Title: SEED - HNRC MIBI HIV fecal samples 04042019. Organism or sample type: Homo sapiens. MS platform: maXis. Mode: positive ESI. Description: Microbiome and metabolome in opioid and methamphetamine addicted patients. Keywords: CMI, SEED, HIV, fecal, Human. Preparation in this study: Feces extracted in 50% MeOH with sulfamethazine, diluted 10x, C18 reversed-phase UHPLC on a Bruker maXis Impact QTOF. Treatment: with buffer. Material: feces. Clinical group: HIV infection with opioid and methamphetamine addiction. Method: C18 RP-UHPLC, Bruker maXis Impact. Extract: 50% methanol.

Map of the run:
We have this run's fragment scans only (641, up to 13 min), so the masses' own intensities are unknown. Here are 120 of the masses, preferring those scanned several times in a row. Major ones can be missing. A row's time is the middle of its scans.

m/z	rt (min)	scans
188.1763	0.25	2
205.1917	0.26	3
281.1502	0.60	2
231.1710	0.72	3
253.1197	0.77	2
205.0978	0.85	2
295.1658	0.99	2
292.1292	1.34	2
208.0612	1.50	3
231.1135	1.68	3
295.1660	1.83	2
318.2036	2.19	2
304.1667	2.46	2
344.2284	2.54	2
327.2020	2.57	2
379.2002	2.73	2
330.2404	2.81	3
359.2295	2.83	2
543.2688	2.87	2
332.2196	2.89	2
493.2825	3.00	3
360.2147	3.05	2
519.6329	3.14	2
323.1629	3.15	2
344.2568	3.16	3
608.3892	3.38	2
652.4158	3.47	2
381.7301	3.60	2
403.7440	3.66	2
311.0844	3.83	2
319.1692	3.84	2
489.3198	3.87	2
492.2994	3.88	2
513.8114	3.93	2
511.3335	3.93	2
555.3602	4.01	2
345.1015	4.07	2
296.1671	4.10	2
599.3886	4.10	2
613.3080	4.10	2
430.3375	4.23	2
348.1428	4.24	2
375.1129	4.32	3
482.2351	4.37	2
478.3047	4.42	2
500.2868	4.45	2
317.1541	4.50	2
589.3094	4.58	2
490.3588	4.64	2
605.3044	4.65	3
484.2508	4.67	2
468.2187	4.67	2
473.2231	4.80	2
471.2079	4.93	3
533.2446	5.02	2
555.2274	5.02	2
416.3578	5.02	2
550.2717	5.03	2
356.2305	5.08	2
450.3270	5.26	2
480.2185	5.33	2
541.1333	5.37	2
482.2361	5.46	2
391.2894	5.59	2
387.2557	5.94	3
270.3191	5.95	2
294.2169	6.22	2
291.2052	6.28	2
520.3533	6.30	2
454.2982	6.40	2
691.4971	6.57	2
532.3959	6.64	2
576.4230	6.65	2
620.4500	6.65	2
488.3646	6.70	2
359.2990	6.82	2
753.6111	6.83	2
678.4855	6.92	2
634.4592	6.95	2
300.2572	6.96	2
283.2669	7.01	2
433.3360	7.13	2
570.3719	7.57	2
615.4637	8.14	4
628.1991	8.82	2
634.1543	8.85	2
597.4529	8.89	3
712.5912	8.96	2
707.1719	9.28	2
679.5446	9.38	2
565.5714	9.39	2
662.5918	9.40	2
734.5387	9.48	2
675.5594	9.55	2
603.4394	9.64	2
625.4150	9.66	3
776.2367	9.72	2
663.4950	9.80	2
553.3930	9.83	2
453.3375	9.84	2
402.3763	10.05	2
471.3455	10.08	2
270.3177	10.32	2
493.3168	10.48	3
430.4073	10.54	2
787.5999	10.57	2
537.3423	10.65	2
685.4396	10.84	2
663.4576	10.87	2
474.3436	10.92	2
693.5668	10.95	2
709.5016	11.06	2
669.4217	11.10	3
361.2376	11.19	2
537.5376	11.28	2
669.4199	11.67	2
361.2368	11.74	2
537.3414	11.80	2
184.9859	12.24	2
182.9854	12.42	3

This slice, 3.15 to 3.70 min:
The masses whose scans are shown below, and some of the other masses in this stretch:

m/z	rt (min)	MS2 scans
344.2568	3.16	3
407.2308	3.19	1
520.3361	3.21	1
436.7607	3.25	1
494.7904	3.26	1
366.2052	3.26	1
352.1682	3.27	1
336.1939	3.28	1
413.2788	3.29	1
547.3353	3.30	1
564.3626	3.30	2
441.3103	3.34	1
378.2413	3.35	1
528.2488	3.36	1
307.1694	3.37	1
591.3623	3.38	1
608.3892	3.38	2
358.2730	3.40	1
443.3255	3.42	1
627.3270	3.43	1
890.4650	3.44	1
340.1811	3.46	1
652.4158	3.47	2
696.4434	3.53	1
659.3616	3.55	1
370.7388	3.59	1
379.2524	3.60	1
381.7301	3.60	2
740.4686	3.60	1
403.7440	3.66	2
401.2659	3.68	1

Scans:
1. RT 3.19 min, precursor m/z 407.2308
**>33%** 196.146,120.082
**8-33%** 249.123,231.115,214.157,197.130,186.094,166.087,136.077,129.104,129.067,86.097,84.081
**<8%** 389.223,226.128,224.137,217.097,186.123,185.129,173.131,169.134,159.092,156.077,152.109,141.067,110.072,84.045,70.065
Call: [M+H]+ of C20H30N4O5; a weak lead is Gln-Leu-Phe, CC(C)CC(NC(=O)C(N)CCC(N)=O)C(=O)NC(Cc1ccccc1)C(=O)O or something close to it. Likely class: Polypeptides.
Fragment ions: m/z 70.065 C4H8N+; m/z 84.045 C4H6NO+; m/z 84.081 C5H10N+; m/z 86.097 C5H12N+; m/z 110.072 C5H8N3+; m/z 120.082 C8H10N+; m/z 129.067 C5H9N2O2+; m/z 129.104 C6H13N2O+; m/z 136.077 C8H10NO+; m/z 141.067 C6H9N2O2+; m/z 156.077 C6H10N3O2+; m/z 159.092 C10H11N2+; m/z 166.087 C9H12NO2+; m/z 169.134 C9H17N2O+; m/z 173.131 C8H17N2O2+; m/z 185.129 C9H17N2O2+; m/z 186.123 C8H16N3O2+; m/z 196.146 C10H18N3O+; m/z 197.130 C10H17N2O2+; m/z 214.157 C10H20N3O2+; m/z 217.097 C12H13N2O2+; m/z 231.115 C13H15N2O2+; m/z 249.123 C13H17N2O3+; m/z 389.223 C20H29N4O4+
Candidates for C20H30N4O5 [M+H]+, with the chance of each: 23% Gln-Leu-Phe, CC(C)CC(NC(=O)C(N)CCC(N)=O)C(=O)NC(Cc1ccccc1)C(=O)O; 11% Gln-Ile-Phe, CCC(C)C(NC(=O)C(N)CCC(N)=O)C(=O)NC(Cc1ccccc1)C(=O)O; 66% not listed

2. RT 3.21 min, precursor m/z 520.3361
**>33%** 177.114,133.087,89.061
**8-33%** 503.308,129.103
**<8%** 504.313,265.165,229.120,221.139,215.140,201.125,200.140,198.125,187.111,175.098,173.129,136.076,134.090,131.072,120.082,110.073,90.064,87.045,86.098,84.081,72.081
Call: Ion formula C22H50NO12+; adduct and structure open.
Fragment ions: m/z 87.045 C4H7O2+; m/z 89.061 C4H9O2+; m/z 133.087 C6H13O3+; m/z 175.098 C8H15O4+; m/z 177.114 C8H17O4+; m/z 221.139 C10H21O5+; m/z 503.308 C22H47O12+

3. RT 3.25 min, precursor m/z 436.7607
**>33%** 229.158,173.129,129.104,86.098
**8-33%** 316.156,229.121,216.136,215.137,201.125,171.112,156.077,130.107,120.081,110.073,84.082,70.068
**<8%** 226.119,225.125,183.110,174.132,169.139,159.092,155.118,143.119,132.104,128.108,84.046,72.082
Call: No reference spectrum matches. No confident formula. Small ions: 129.104 C6H13N2O+, 120.081 C8H10N+, 86.098 C5H12N+, 84.082 C5H10N+, 84.046 C4H6NO+, 72.082 C4H10N+.

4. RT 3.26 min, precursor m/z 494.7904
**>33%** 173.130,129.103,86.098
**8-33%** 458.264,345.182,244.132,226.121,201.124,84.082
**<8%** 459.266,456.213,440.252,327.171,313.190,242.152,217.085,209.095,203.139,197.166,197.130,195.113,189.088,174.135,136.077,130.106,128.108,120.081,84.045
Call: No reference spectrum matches. No confident formula. Small ions: 120.081 C8H10N+, 86.098 C5H12N+, 84.082 C5H10N+, 84.045 C4H6NO+.

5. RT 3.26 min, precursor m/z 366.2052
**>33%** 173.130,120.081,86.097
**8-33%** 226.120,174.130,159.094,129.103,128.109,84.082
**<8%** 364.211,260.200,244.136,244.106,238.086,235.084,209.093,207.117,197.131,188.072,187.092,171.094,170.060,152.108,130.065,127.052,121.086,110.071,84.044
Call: [M+H]+ of C18H27N3O5; a weak lead is Leu-Phe-Ser, CC(C)CC(N)C(=O)NC(Cc1ccccc1)C(=O)NC(CO)C(=O)O or something close to it. A better scan would help confirm this.
Fragment ions: m/z 84.044 C4H6NO+; m/z 84.082 C5H10N+; m/z 86.097 C5H12N+; m/z 110.071 C5H8N3+; m/z 120.081 C8H10N+; m/z 127.052 C5H7N2O2+; m/z 128.109 C7H14NO+; m/z 129.103 C6H13N2O+; m/z 130.065 C9H8N+; m/z 152.108 C9H14NO+; m/z 170.060 C11H8NO+; m/z 173.130 C8H17N2O2+; m/z 174.130 C12H16N+; m/z 188.072 C11H10NO2+; m/z 207.117 C16H15+; m/z 209.093 C10H13N2O3+; m/z 226.120 C10H16N3O3+; m/z 238.086 C15H12NO2+; m/z 244.136 C15H18NO2+

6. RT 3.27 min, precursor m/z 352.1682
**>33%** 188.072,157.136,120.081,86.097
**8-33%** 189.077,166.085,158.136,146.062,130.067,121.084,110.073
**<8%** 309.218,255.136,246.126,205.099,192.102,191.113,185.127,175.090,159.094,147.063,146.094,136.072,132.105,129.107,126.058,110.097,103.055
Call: Formula C20H21N3O3, ion [M+H]+. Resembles H-phe-trp-oh (NC(Cc1ccccc1)C(=O)NC(Cc1c[nH]c2ccccc12)C(=O)O) but not peak for peak; possibly an isomer.
Fragment ions: m/z 86.097 C5H12N+; m/z 103.055 C8H7+; m/z 110.073 C5H8N3+; m/z 120.081 C8H10N+; m/z 188.072 C11H10NO2+; m/z 205.099 C11H13N2O2+

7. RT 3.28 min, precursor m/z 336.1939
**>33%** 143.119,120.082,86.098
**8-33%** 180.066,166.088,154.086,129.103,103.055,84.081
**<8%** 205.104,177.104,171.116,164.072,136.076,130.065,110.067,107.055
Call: Likely formula C17H25N3O4 ([M+H]+, ion C17H26N3O4+).
Fragment ions: m/z 84.081 C5H10N+; m/z 86.098 C5H12N+; m/z 103.055 C8H7+; m/z 120.082 C8H10N+; m/z 129.103 C6H13N2O+; m/z 130.065 C9H8N+; m/z 136.076 C8H10NO+; m/z 143.119 C7H15N2O+; m/z 154.086 C8H12NO2+; m/z 164.072 C9H10NO2+; m/z 166.088 C9H12NO2+; m/z 177.104 C10H13N2O+; m/z 180.066 C9H10NO3+; m/z 205.104 C16H13+
Candidates for C17H25N3O4 [M+H]+, with the chance of each: 22% Gly-Ile-Phe, CCC(C)C(NC(=O)CN)C(=O)NC(Cc1ccccc1)C(=O)O; 19% Gly-Leu-Phe, CC(C)CC(NC(=O)CN)C(=O)NC(Cc1ccccc1)C(=O)O; 59% not listed

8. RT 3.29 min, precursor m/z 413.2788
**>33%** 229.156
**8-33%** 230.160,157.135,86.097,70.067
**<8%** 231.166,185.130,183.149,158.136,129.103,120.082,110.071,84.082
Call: Likely formula C20H36N4O5 ([M+H]+, ion C20H37N4O5+).
Fragment ions: m/z 70.067 C4H8N+; m/z 86.097 C5H12N+; m/z 120.082 C8H10N+; m/z 129.103 C6H13N2O+; m/z 157.135 C8H17N2O+; m/z 183.149 C10H19N2O+; m/z 185.130 C9H17N2O2+; m/z 229.156 C11H21N2O3+

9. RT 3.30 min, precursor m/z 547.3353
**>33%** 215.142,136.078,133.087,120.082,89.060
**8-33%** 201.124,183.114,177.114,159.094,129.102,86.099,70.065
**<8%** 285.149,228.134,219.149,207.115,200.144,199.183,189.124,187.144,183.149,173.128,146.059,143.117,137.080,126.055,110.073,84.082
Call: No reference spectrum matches. No confident formula. Small ions: 120.082 C8H10N+, 89.060 C4H9O2+, 84.082 C5H10N+, 70.065 C4H8N+.

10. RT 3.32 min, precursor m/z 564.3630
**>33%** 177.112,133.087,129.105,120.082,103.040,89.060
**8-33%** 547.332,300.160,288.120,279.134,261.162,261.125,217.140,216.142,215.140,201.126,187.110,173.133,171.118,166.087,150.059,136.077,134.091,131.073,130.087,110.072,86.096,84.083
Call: Best ion formula, uncertain: C24H54NO13+.
Fragment ions: m/z 89.060 C4H9O2+; m/z 103.040 C4H7O3+; m/z 133.087 C6H13O3+; m/z 166.087 C9H12NO2+; m/z 171.118 C13H15+; m/z 173.133 C13H17+; m/z 177.112 C8H17O4+; m/z 300.160 C18H22NO3+; m/z 547.332 C24H51O13+

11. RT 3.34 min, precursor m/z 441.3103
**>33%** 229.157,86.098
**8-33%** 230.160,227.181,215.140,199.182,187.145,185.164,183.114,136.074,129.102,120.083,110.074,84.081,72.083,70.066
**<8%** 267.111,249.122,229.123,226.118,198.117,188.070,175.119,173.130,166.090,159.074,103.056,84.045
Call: Likely formula C22H40N4O5 ([M+H]+, ion C22H41N4O5+).
Fragment ions: m/z 70.066 C4H8N+; m/z 84.045 C4H6NO+; m/z 84.081 C5H10N+; m/z 86.098 C5H12N+; m/z 103.056 C8H7+; m/z 129.102 C6H13N2O+; m/z 173.130 C8H17N2O2+; m/z 175.119 C6H15N4O2+; m/z 183.114 C9H15N2O2+; m/z 187.145 C9H19N2O2+; m/z 199.182 C11H23N2O+; m/z 215.140 C10H19N2O3+; m/z 226.118 C10H16N3O3+; m/z 227.181 C17H23+; m/z 229.123 C15H17O2+; m/z 229.157 C11H21N2O3+; m/z 249.122 C8H17N4O5+

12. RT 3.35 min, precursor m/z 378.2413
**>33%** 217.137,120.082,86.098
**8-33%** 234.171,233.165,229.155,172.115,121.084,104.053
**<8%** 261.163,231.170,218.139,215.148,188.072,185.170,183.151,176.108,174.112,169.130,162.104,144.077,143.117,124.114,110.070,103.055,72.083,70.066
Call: Likely formula C20H31N3O4 ([M+H]+, ion C20H32N3O4+).
Fragment ions: m/z 70.066 C4H8N+; m/z 86.098 C5H12N+; m/z 103.055 C8H7+; m/z 120.082 C8H10N+; m/z 144.077 C5H10N3O2+; m/z 174.112 C8H16NO3+; m/z 176.108 C11H14NO+; m/z 183.151 C10H19N2O+; m/z 188.072 C11H10NO2+; m/z 229.155 C11H21N2O3+; m/z 231.170 C11H23N2O3+; m/z 233.165 C14H21N2O+; m/z 234.171 C11H24NO4+; m/z 261.163 C15H21N2O2+
Candidates for C20H31N3O4 [M+H]+, with the chance of each: 6% Ile-Phe-Val, CCC(C)C(N)C(=O)NC(Cc1ccccc1)C(=O)NC(C(=O)O)C(C)C; 5% Leu-Phe-Val, CC(C)CC(N)C(=O)NC(Cc1ccccc1)C(=O)NC(C(=O)O)C(C)C; 89% not listed

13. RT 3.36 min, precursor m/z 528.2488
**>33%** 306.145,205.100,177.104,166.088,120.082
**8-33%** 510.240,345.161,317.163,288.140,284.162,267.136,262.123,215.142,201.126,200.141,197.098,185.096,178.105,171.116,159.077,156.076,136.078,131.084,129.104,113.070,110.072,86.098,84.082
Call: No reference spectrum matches. Ranked ion formulas (unconfirmed): C28H35FN3O6+ 0.14. Mass differences fit H2O to 510.240. Small ions: 129.104 C6H13N2O+, 120.082 C8H10N+, 86.098 C5H12N+, 84.082 C5H10N+.

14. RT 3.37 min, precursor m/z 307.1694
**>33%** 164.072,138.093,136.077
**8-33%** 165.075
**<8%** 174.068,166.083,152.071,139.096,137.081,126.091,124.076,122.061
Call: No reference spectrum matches. Ranked ion formulas (unconfirmed): C13H27N2O4S+ 0.10.

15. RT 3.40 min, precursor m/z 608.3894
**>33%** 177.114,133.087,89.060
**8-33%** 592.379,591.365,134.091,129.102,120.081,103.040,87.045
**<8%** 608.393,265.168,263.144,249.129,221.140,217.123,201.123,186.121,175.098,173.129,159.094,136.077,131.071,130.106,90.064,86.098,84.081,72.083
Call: Ion formula C26H58NO14+; adduct and structure open.
Fragment ions: m/z 87.045 C4H7O2+; m/z 89.060 C4H9O2+; m/z 103.040 C4H7O3+; m/z 131.071 C6H11O3+; m/z 133.087 C6H13O3+; m/z 175.098 C8H15O4+; m/z 177.114 C8H17O4+; m/z 221.140 C10H21O5+; m/z 591.365 C26H55O14+; m/z 608.393 C26H58NO14+ (precursor)

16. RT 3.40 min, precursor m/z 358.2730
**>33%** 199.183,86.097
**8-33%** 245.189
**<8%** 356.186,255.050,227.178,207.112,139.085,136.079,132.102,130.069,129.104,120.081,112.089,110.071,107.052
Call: Likely formula C18H35N3O4 ([M+H]+, ion C18H36N3O4+).
Fragment ions: m/z 86.097 C5H12N+; m/z 110.071 C5H8N3+; m/z 120.081 C8H10N+; m/z 132.102 C6H14NO2+; m/z 199.183 C11H23N2O+
Candidates for C18H35N3O4 [M+H]+, with the chance of each: 15% Leu-leu-leu, CC(C)CC(N)C(=O)NC(CC(C)C)C(=O)NC(CC(C)C)C(=O)O; 4% Ile-Ile-Ile, CCC(C)C(N)C(=O)NC(C(=O)NC(C(=O)O)C(C)CC)C(C)CC; 81% not listed

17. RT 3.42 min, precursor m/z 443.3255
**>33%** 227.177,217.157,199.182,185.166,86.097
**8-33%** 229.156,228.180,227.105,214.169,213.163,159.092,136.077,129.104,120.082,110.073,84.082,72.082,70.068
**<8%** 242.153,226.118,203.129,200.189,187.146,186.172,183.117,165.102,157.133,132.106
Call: Likely formula C22H42N4O5 ([M+H]+, ion C22H43N4O5+).
Fragment ions: m/z 72.082 C4H10N+; m/z 84.082 C5H10N+; m/z 86.097 C5H12N+; m/z 110.073 C5H8N3+; m/z 120.082 C8H10N+; m/z 129.104 C6H13N2O+; m/z 136.077 C8H10NO+; m/z 157.133 C8H17N2O+; m/z 159.092 C10H11N2+; m/z 165.102 C9H13N2O+; m/z 183.117 C14H15+; m/z 185.166 C10H21N2O+; m/z 187.146 C9H19N2O2+; m/z 199.182 C11H23N2O+; m/z 213.163 C16H21+; m/z 217.157 C10H21N2O3+; m/z 226.118 C10H16N3O3+; m/z 227.105 C10H15N2O4+; m/z 227.177 C12H23N2O2+; m/z 229.156 C11H21N2O3+
Candidates for C22H42N4O5 [M+H]+, with the chance of each: 20% CCC(C)C(N)C(=O)NC(C(=O)NC(C(=O)NC(C(=O)O)C(C)C)C(C)C)C(C)CC; 7% CCC(C)C(NC(=O)C(N)CC(C)C)C(=O)NC(C(=O)NC(C(=O)O)C(C)C)C(C)C (in silico); 4% CCC(C)C(N)C(=O)NC(CC(C)C)C(=O)NC(C(=O)NC(C(=O)O)C(C)C)C(C)C (in silico); 69% not listed

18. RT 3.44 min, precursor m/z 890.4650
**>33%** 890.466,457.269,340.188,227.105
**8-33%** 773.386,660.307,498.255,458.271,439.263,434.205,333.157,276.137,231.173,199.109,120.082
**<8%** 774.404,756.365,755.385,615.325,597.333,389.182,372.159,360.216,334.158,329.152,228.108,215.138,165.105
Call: Likely formula C41H63N9O13 ([M+H]+, ion C41H64N9O13+).
Fragment ions: m/z 120.082 C8H10N+; m/z 199.109 C9H15N2O3+; m/z 231.173 C11H23N2O3+; m/z 890.466 C41H64N9O13+ (precursor)

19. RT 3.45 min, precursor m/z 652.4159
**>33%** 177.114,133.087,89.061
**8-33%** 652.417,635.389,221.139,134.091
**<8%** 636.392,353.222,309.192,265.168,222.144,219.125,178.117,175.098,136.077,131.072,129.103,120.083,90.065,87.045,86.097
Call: Formula C28H58O15, ion [M+NH4]+. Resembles HO-PEG14-OH (OCCOCCOCCOCCOCCOCCOCCOCCOCCOCCOCCOCCOCCOCCO) but not peak for peak; possibly an isomer.
Fragment ions: m/z 87.045 C4H7O2+; m/z 89.061 C4H9O2+; m/z 131.072 C6H11O3+; m/z 133.087 C6H13O3+; m/z 175.098 C8H15O4+; m/z 177.114 C8H17O4+; m/z 219.125 C10H19O5+; m/z 221.139 C10H21O5+; m/z 309.192 C14H29O7+; m/z 635.389 C28H59O15+; m/z 652.417 C28H62NO15+ (precursor)

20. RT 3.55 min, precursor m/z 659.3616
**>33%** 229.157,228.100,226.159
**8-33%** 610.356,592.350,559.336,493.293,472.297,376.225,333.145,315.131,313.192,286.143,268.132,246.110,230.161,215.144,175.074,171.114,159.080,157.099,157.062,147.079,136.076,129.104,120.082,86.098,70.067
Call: Best ion formula, uncertain: C29H51N6O11+. This spectrum alone may not be enough to confirm it.
Fragment ions: m/z 86.098 C5H12N+; m/z 120.082 C8H10N+; m/z 129.104 C6H13N2O+; m/z 136.076 C8H10NO+; m/z 157.062 C6H9N2O3+; m/z 157.099 C7H13N2O2+; m/z 159.080 C11H11O+; m/z 171.114 C8H15N2O2+; m/z 175.074 C7H7N6+; m/z 215.144 C15H19O+; m/z 226.159 C16H20N+; m/z 228.100 C9H14N3O4+; m/z 229.157 C11H21N2O3+; m/z 246.110 C9H16N3O5+; m/z 313.192 C19H25N2O2+; m/z 376.225 C20H30N3O4+; m/z 592.350 C27H50N3O11+

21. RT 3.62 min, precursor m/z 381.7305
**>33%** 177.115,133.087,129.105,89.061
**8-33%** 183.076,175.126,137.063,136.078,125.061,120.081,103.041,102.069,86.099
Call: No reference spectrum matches. No confident formula. Small ions: 120.081 C8H10N+, 89.061 C4H9O2+.

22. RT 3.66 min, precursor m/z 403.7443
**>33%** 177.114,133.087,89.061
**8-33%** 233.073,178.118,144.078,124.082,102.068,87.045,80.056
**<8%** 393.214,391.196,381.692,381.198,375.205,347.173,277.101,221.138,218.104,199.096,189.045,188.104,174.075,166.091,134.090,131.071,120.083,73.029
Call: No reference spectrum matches. No confident formula. Small ions: 89.061 C4H9O2+, 87.045 C4H7O2+, 73.029 C3H5O2+.

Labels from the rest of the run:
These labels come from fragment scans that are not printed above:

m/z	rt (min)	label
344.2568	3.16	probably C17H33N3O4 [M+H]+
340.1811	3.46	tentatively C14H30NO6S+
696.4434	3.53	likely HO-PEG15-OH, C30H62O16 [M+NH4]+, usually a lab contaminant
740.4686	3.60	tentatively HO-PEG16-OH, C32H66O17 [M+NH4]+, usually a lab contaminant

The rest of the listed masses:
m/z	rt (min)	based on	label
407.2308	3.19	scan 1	tentatively Gln-Leu-Phe or an isomer, C20H30N4O5 [M+H]+
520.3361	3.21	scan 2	C22H50NO12+, in a PEG-type series, so probably a contaminant
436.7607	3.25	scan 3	no label
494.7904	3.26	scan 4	no label
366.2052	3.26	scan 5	tentatively Leu-Phe-Ser or an isomer, C18H27N3O5 [M+H]+
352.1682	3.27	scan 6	tentatively H-phe-trp-oh or an isomer, C20H21N3O3 [M+H]+
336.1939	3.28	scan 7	probably C17H25N3O4 [M+H]+
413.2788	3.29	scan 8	probably C20H36N4O5 [M+H]+
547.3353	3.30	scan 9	no label
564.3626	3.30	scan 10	tentatively C24H54NO13+, in a PEG-type series, so probably a contaminant
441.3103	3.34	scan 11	probably C22H40N4O5 [M+H]+
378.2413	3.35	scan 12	probably C20H31N3O4 [M+H]+
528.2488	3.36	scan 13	no label
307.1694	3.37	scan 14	no label
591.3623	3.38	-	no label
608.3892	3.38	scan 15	C26H58NO14+, in a PEG-type series, so probably a contaminant
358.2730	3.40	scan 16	probably C18H35N3O4 [M+H]+
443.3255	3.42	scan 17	probably C22H42N4O5 [M+H]+
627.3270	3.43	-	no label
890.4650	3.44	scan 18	probably C41H63N9O13 [M+H]+
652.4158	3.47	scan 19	tentatively HO-PEG14-OH or an isomer, C28H58O15 [M+NH4]+, usually a lab contaminant
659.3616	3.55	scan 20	tentatively C29H51N6O11+
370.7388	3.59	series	likely an ethoxylated polymer, in a series 44.026 Da apart in neutral mass
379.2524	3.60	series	likely an ethoxylated polymer, in a series 44.026 Da apart in neutral mass
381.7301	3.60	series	likely an ethoxylated polymer, in a series 44.026 Da apart in neutral mass
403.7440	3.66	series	likely an ethoxylated polymer, in a series 44.026 Da apart in neutral mass
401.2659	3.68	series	likely an ethoxylated polymer, in a series 44.026 Da apart in neutral mass